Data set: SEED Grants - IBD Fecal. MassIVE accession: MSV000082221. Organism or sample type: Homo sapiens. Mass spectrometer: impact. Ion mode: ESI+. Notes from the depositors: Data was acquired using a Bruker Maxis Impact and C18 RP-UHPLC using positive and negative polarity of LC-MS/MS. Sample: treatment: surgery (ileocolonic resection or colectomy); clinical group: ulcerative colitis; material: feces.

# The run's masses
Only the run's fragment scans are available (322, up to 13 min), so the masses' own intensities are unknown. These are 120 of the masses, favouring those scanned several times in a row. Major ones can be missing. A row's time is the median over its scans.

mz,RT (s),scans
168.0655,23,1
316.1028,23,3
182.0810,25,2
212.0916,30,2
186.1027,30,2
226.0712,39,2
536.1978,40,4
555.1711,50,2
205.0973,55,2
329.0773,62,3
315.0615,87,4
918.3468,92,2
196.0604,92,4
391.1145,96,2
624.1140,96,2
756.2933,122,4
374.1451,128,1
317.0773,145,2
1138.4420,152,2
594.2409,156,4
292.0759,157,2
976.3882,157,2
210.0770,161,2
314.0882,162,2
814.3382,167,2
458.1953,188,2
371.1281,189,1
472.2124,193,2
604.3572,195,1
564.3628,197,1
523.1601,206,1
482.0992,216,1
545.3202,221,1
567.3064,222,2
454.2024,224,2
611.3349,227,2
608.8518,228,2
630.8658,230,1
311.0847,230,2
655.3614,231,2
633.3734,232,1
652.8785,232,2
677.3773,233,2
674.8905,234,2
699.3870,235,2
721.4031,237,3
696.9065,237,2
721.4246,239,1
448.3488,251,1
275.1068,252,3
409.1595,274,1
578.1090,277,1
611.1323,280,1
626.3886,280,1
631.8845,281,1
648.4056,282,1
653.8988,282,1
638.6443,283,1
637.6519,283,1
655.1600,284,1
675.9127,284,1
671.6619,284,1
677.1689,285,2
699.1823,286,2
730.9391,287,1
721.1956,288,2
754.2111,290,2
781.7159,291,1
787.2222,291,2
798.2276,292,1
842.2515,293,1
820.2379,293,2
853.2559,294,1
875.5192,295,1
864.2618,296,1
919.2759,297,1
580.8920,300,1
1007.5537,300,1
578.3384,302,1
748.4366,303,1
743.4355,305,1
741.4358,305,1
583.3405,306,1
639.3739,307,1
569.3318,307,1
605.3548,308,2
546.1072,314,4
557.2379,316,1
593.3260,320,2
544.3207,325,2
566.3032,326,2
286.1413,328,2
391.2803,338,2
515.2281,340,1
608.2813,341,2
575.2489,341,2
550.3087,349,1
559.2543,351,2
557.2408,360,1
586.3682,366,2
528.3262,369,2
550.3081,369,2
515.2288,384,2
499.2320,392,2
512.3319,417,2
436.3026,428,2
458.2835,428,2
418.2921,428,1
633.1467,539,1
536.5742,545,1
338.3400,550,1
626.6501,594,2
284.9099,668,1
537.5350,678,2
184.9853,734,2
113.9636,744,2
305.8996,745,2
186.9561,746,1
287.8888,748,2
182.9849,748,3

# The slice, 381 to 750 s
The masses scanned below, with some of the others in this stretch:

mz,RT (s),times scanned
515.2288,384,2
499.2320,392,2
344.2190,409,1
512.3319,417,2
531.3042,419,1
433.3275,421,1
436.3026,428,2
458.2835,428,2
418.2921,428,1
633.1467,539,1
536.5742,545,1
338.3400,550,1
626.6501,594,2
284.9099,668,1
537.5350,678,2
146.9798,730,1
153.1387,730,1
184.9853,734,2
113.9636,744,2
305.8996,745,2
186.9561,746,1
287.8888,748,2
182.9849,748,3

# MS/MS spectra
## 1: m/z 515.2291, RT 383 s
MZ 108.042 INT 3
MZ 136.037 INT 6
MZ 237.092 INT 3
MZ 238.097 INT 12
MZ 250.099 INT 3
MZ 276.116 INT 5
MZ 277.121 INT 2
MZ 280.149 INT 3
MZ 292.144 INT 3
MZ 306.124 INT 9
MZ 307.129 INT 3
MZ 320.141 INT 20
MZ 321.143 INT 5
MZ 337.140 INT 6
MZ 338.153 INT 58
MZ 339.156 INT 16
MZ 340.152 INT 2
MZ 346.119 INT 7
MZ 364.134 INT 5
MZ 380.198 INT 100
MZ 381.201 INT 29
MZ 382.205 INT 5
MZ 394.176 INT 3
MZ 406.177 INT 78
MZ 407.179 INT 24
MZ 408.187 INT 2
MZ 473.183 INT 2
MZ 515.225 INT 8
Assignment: Ion formula probably C31H32FN2O4+.

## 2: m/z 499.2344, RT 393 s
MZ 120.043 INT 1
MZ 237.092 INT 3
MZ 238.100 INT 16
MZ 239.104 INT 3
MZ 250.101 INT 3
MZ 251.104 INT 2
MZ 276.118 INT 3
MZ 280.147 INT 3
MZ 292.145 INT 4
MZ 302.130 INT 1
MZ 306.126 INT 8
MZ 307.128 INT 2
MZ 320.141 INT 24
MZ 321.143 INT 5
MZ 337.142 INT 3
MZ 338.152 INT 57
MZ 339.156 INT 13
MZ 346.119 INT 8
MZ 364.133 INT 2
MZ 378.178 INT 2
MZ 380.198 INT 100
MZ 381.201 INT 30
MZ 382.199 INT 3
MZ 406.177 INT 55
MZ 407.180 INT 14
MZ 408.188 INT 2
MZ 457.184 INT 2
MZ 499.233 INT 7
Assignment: Likely CC(C)c1c(C(=O)Nc2ccccc2)c(-c2ccccc2)c(-c2ccc(F)cc2)n1CCCCC(=O)O (C31H31FN2O3, [M+H]+). Likely class: Pyrroles.
Structure candidates for C31H31FN2O3 [M+H]+, most likely first: 74% CC(C)c1c(C(=O)Nc2ccccc2)c(-c2ccccc2)c(-c2ccc(F)cc2)n1CCCCC(=O)O; 26% not listed

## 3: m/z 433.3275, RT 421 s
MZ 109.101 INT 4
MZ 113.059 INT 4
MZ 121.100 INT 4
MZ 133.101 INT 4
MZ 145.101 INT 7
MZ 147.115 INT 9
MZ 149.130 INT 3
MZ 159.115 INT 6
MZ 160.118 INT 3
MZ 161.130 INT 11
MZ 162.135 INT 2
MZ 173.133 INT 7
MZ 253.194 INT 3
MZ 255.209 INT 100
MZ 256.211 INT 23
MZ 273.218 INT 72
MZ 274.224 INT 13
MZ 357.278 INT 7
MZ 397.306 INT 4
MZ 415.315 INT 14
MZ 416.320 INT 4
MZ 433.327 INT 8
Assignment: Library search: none. Candidate ion formulas, none certain: C22H45N2O6+ 0.69; C25H46NaO4+ 0.11. Top candidate: [M+H]+ of C22H44N2O6. If C22H45N2O6+: fragment formulas: 415.315 C22H43N2O5+, 273.218 C14H29N2O3+, 255.209 C19H27+, 173.133 C13H17+, 159.115 C12H15+, 145.101 C11H13+, 133.101 C10H13+, 121.100 C9H13+, 113.059 C6H9O2+. Precursor loses H2O to 415.315.

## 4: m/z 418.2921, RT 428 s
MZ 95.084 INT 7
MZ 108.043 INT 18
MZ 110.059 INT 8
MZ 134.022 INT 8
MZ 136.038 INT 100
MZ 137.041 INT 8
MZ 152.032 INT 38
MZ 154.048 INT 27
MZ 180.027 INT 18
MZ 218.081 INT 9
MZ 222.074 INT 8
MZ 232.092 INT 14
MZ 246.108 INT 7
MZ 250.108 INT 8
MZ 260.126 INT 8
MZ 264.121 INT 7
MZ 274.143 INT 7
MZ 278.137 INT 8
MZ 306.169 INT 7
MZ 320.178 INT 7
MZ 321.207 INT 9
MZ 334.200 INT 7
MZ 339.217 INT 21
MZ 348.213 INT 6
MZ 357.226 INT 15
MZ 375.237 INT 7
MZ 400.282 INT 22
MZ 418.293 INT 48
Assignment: Tentatively the lipid FA 18:1 amide of 5-aminosalicylic acid (C25H39NO4, [M+H]+).
Fragment ions: 95.084: C7H11+; 108.043: C6H6NO+; 110.059: C6H8NO+; 134.022: C7H4NO2+; 136.038: C7H6NO2+; 180.027: C8H6NO4+; 218.081: C12H12NO3+; 222.074: C11H12NO4+ loss of C14H28; 250.108: C13H16NO4+ loss of C12H24; 260.126: C15H18NO3+ loss of C10H22O; 264.121: C14H18NO4+ loss of C11H22; 274.143: C16H20NO3+ loss of C9H20O; 278.137: C15H20NO4+ loss of C10H20; 306.169: C17H24NO4+ loss of C8H16; 321.207: C19H29O4+ loss of C6H11N; 334.200: C19H28NO4+ loss of C6H12; 348.213: C20H30NO4+ loss of C5H10; 400.282: C25H38NO3+ loss of H2O; 418.293: C25H40NO4+ (precursor)

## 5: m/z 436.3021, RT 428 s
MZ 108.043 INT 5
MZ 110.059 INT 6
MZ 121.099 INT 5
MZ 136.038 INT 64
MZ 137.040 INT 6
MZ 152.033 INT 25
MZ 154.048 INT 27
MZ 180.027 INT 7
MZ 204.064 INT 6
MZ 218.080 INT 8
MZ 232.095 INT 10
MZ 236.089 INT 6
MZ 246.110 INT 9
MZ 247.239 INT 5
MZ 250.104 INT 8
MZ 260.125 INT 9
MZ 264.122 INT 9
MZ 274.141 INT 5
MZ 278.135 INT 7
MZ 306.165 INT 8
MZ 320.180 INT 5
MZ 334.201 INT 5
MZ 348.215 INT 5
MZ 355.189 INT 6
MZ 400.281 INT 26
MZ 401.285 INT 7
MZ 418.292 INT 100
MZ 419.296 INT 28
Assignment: Likely formula C25H41NO5 ([M+H]+, ion C25H42NO5+). Likely class: Benzene and substituted derivatives. A better scan would help confirm this.
Fragment ions: 108.043: C6H6NO+; 110.059: C6H8NO+; 136.038: C7H6NO2+; 152.033: C7H6NO3+; 154.048: C7H8NO3+; 204.064: C11H10NO3+; 218.080: C12H12NO3+; 232.095: C13H14NO3+; 264.122: C14H18NO4+ loss of C11H24O; 334.201: C19H28NO4+ loss of C6H14O; 348.215: C20H30NO4+ loss of C5H12O; 400.281: C25H38NO3+ loss of 2 H2O; 418.292: C25H40NO4+ loss of H2O
Structure candidates for C25H41NO5 [M+H]+, most likely first: 17% CCCCCCC(O)CCCCCCCCCCC(=O)Nc1ccc(O)c(C(=O)O)c1 (in silico); 83% not listed

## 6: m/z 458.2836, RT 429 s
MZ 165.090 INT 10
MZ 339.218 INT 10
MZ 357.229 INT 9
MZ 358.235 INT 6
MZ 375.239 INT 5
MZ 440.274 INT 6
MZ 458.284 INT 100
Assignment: Elutes with scan 5, and together they fit one molecule, C25H41NO5, as [M+H]+ there and [M+Na]+ here. The ion is then C25H41NNaO5+.
Fragment ions: 165.090: C10H13O2+; 440.274: C25H39NNaO4+ loss of H2O; 458.284: C25H41NNaO5+ (precursor)

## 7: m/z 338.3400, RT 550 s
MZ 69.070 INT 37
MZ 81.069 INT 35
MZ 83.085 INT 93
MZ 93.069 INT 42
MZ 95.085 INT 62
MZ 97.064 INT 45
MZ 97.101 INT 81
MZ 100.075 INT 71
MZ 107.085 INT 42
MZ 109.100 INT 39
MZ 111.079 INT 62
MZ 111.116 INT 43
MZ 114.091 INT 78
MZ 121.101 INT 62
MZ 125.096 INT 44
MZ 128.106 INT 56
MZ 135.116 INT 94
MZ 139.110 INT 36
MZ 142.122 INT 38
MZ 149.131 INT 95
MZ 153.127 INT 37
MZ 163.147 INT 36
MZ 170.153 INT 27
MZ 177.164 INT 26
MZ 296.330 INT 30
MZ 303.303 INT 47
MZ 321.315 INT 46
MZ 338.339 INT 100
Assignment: Likely formula C22H43NO ([M+H]+, ion C22H44NO+). Likely class: Fatty Acyls.
Fragment ions: 69.070: C5H9+; 81.069: C6H9+; 83.085: C6H11+; 93.069: C7H9+; 95.085: C7H11+; 97.064: C6H9O+; 97.101: C7H13+; 100.075: C5H10NO+; 107.085: C8H11+; 109.100: C8H13+; 111.079: C7H11O+; 111.116: C8H15+; 114.091: C6H12NO+; 121.101: C9H13+; 125.096: C8H13O+; 128.106: C7H14NO+; 135.116: C10H15+; 139.110: C9H15O+ loss of C13H29N; 142.122: C8H16NO+ loss of C14H28; 149.131: C11H17+; 153.127: C10H17O+ loss of C12H27N; 163.147: C12H19+; 170.153: C10H20NO+ loss of C12H24; 177.164: C13H21+; 296.330: C20H42N+ loss of C2H2O; 303.303: C22H39+ loss of H2O + NH3; 321.315: C22H41O+ loss of NH3; 338.339: C22H44NO+ (precursor)

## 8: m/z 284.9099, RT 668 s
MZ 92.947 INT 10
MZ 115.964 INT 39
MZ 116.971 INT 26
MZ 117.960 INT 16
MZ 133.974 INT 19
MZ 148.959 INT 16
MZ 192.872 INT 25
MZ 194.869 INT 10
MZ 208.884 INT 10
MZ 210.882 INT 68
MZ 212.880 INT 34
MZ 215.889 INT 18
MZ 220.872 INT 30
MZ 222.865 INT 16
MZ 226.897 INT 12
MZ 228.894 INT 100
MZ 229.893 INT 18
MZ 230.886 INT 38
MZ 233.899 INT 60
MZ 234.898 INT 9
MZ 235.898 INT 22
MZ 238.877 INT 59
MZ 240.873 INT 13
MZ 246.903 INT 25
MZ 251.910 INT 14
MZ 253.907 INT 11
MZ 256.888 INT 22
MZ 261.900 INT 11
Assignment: Reads as inorganic or metal-containing ion.

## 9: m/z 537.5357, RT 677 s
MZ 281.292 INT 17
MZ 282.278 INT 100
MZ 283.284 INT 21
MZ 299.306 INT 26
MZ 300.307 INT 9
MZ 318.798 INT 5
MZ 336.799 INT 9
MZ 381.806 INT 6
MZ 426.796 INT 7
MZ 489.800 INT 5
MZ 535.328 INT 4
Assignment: Tentatively N-[2-(hexadecanoylamino)ethyl]hexadecanamide, CCCCCCCCCCCCCCCC(=O)NCCNC(=O)CCCCCCCCCCCCCCC or a related isomer (C34H68N2O2, [M+H]+). A better scan would help confirm this.
Fragment ions: 282.278: C18H36NO+; 299.306: C18H39N2O+

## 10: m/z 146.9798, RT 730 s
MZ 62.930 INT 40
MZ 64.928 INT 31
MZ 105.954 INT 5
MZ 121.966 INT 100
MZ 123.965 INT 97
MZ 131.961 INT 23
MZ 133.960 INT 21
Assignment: Reads as inorganic or metal-containing ion.

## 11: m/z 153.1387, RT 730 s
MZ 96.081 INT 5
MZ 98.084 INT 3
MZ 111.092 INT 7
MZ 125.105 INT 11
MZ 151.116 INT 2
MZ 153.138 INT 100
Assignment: Composition C9H17N2+; not identified further. Likely class: Azepanes.
Fragment ions: 96.081: C6H10N+ loss of C3H7N; 111.092: C6H11N2+ loss of C3H6; 153.138: C9H17N2+ (precursor)

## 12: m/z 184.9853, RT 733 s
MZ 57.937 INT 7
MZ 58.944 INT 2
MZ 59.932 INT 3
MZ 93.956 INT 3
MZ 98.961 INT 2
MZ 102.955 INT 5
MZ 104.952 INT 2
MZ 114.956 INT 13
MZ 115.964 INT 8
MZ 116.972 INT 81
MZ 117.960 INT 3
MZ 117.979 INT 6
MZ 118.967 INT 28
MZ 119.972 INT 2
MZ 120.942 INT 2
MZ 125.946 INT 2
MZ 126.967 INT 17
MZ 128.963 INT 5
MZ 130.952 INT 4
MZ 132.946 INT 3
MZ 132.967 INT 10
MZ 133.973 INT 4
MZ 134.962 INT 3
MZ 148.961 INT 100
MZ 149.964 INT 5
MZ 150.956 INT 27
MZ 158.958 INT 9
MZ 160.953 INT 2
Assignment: Reads as inorganic or metal-containing ion.

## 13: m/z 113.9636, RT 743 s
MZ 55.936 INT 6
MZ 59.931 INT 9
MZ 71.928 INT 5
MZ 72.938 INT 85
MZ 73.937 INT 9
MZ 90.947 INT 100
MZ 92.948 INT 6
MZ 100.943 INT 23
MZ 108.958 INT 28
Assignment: Reads as inorganic or metal-containing ion.

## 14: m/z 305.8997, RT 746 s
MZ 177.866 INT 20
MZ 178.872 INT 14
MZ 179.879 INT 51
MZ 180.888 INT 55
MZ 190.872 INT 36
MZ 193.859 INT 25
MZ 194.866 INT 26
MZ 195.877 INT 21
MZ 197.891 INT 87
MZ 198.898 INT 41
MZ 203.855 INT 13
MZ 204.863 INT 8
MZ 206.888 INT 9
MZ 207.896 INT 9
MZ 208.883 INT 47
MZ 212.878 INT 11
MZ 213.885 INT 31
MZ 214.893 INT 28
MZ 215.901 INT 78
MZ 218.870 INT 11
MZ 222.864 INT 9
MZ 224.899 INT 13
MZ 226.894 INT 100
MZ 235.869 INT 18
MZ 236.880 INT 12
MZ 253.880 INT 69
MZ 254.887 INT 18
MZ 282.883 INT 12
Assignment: Reads as inorganic or metal-containing ion.

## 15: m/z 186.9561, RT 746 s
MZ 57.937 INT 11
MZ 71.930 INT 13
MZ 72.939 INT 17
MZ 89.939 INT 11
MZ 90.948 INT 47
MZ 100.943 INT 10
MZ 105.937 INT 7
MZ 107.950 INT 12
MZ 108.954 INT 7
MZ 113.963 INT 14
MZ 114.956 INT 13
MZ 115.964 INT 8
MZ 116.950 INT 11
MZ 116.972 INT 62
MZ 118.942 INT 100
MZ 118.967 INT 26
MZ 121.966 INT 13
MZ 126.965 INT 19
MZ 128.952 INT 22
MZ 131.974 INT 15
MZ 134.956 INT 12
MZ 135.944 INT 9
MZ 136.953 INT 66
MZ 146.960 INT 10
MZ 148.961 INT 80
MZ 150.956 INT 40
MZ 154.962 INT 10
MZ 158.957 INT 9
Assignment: Reads as inorganic or metal-containing ion.

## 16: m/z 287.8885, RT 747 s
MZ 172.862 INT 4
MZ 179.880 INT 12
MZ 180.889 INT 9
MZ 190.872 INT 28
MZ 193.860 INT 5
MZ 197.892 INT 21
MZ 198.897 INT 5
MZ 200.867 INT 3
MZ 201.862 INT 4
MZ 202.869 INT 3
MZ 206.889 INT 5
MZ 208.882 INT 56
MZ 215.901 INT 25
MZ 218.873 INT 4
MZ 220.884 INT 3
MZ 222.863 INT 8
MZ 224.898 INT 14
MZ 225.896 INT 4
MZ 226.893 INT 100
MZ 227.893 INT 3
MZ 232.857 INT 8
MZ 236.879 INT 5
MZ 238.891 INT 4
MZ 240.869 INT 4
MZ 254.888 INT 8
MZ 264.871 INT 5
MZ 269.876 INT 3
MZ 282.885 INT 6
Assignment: Reads as inorganic or metal-containing ion.

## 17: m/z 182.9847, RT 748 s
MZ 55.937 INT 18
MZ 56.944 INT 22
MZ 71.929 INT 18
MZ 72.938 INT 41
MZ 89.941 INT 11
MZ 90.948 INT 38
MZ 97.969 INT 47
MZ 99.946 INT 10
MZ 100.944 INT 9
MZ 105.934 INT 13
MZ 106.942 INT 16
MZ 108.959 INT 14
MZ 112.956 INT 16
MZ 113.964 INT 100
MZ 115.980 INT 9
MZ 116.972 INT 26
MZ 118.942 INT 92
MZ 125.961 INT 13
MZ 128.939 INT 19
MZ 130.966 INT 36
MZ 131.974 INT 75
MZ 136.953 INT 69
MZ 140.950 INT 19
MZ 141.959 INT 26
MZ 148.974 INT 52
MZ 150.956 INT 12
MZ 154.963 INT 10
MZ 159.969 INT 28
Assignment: Reads as inorganic or metal-containing ion.

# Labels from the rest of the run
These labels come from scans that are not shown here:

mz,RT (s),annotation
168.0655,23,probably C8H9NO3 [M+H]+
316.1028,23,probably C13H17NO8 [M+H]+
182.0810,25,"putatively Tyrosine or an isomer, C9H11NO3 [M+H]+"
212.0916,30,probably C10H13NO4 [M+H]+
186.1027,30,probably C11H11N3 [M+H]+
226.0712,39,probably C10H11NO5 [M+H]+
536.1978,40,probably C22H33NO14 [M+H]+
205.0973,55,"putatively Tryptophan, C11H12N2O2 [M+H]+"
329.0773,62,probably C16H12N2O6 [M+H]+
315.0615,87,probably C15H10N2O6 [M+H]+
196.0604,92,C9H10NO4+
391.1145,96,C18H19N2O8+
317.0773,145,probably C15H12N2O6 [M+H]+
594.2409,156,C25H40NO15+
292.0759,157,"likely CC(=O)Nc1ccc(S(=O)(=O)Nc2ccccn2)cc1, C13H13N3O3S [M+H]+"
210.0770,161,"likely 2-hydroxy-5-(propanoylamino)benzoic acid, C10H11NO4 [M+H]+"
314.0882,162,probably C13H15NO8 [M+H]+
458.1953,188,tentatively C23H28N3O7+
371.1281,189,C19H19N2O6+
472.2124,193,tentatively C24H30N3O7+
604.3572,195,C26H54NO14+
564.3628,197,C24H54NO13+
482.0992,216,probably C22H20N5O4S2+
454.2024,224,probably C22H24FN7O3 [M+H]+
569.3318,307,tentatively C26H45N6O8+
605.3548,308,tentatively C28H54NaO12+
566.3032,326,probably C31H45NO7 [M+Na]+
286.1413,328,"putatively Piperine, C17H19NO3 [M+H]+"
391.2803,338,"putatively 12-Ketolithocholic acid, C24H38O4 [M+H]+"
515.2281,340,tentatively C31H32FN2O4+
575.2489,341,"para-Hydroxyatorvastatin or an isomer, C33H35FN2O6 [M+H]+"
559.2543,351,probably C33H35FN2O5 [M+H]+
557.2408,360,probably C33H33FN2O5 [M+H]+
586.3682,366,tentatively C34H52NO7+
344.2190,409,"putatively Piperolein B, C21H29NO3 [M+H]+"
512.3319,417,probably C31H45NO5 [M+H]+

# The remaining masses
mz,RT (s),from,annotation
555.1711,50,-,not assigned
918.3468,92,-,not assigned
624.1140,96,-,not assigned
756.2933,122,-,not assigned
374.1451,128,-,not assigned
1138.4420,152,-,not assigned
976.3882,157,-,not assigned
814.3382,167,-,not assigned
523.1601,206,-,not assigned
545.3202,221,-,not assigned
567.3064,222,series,"probably a PEG-type polymer or detergent, in a series with steps of C2H4O"
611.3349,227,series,"probably a PEG-type polymer or detergent, in a series with steps of C2H4O"
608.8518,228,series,"probably a PEG-type polymer or detergent, in a series with steps of C2H4O"
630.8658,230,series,"probably a PEG-type polymer or detergent, in a series with steps of C2H4O"
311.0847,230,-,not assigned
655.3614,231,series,"probably a PEG-type polymer or detergent, in a series with steps of C2H4O"
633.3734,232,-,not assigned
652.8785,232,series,"probably a PEG-type polymer or detergent, in a series with steps of C2H4O"
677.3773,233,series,"probably a PEG-type polymer or detergent, in a series with steps of C2H4O"
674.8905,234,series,"probably a PEG-type polymer or detergent, in a series with steps of C2H4O"
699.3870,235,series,"probably a PEG-type polymer or detergent, in a series with steps of C2H4O"
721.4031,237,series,"probably a PEG-type polymer or detergent, in a series with steps of C2H4O"
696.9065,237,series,"probably a PEG-type polymer or detergent, in a series with steps of C2H4O"
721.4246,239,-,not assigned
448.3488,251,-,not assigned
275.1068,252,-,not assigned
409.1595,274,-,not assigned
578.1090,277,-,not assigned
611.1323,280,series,"probably a PEG-type polymer or detergent, in a series with steps of C2H4O"
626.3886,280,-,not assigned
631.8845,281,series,"probably a PEG-type polymer or detergent, in a series with steps of C2H4O"
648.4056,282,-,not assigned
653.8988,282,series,"probably a PEG-type polymer or detergent, in a series with steps of C2H4O"
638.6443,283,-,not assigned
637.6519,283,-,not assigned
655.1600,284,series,"probably a PEG-type polymer or detergent, in a series with steps of C2H4O"
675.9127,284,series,"probably a PEG-type polymer or detergent, in a series with steps of C2H4O"
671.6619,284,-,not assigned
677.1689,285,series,"probably a PEG-type polymer or detergent, in a series with steps of C2H4O"
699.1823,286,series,"probably a PEG-type polymer or detergent, in a series with steps of C2H4O"
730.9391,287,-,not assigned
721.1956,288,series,"probably a PEG-type polymer or detergent, in a series with steps of C2H4O"
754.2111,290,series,"probably a PEG-type polymer or detergent, in a series with steps of C2H4O"
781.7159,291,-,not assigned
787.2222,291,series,"probably a PEG-type polymer or detergent, in a series with steps of C2H4O"
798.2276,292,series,"probably a PEG-type polymer or detergent, in a series with steps of C2H4O"
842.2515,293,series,"probably a PEG-type polymer or detergent, in a series with steps of C2H4O"
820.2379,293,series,"probably a PEG-type polymer or detergent, in a series with steps of C2H4O"
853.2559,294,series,"probably a PEG-type polymer or detergent, in a series with steps of C2H4O"
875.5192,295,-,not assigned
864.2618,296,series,"probably a PEG-type polymer or detergent, in a series with steps of C2H4O"
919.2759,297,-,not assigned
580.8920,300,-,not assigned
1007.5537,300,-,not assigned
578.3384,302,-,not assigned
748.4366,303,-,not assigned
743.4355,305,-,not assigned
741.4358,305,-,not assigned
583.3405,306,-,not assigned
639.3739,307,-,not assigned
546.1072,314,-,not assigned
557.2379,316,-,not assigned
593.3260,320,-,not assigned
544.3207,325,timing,probably [M+H]+ of the molecule that gives 566.3032 (C31H45NO7)
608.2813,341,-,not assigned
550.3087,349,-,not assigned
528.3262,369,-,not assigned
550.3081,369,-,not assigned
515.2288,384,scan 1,tentatively C31H32FN2O4+
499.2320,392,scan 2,"likely CC(C)c1c(C(=O)Nc2ccccc2)c(-c2ccccc2)c(-c2ccc(F)cc2)n1CCCCC(=O)O, C31H31FN2O3 [M+H]+"
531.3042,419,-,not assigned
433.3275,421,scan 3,not assigned
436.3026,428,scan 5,probably C25H41NO5 [M+H]+
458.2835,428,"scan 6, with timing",probably [M+Na]+ of the molecule that gives 436.3026 (C25H41NO5)
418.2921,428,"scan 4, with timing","tentatively FA 18:1 amide of 5-aminosalicylic acid, C25H39NO4 [M+H]+, though it may just be [M+H-H2O]+ of the molecule that gives 436.3026 (C25H41NO5)"
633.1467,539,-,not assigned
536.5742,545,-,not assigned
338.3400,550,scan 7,probably C22H43NO [M+H]+
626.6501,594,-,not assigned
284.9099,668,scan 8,probably an inorganic or metal-containing ion
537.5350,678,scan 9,"tentatively N-[2-(hexadecanoylamino)ethyl]hexadecanamide or an isomer, C34H68N2O2 [M+H]+, usually a lab contaminant"
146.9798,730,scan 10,probably an inorganic or metal-containing ion
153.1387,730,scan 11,C9H17N2+
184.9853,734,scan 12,probably an inorganic or metal-containing ion
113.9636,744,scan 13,probably an inorganic or metal-containing ion
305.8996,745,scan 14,probably an inorganic or metal-containing ion
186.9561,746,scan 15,probably an inorganic or metal-containing ion
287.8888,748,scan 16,probably an inorganic or metal-containing ion
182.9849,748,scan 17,probably an inorganic or metal-containing ion

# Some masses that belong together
- At 326 s, 2 masses probably come from one molecule, C31H45NO7: 566.3032 [M+Na]+ and 544.3207 [M+H]+.
- At 428 s, 2 masses probably come from one molecule, C25H41NO5: 436.3026 [M+H]+ and 458.2835 [M+Na]+.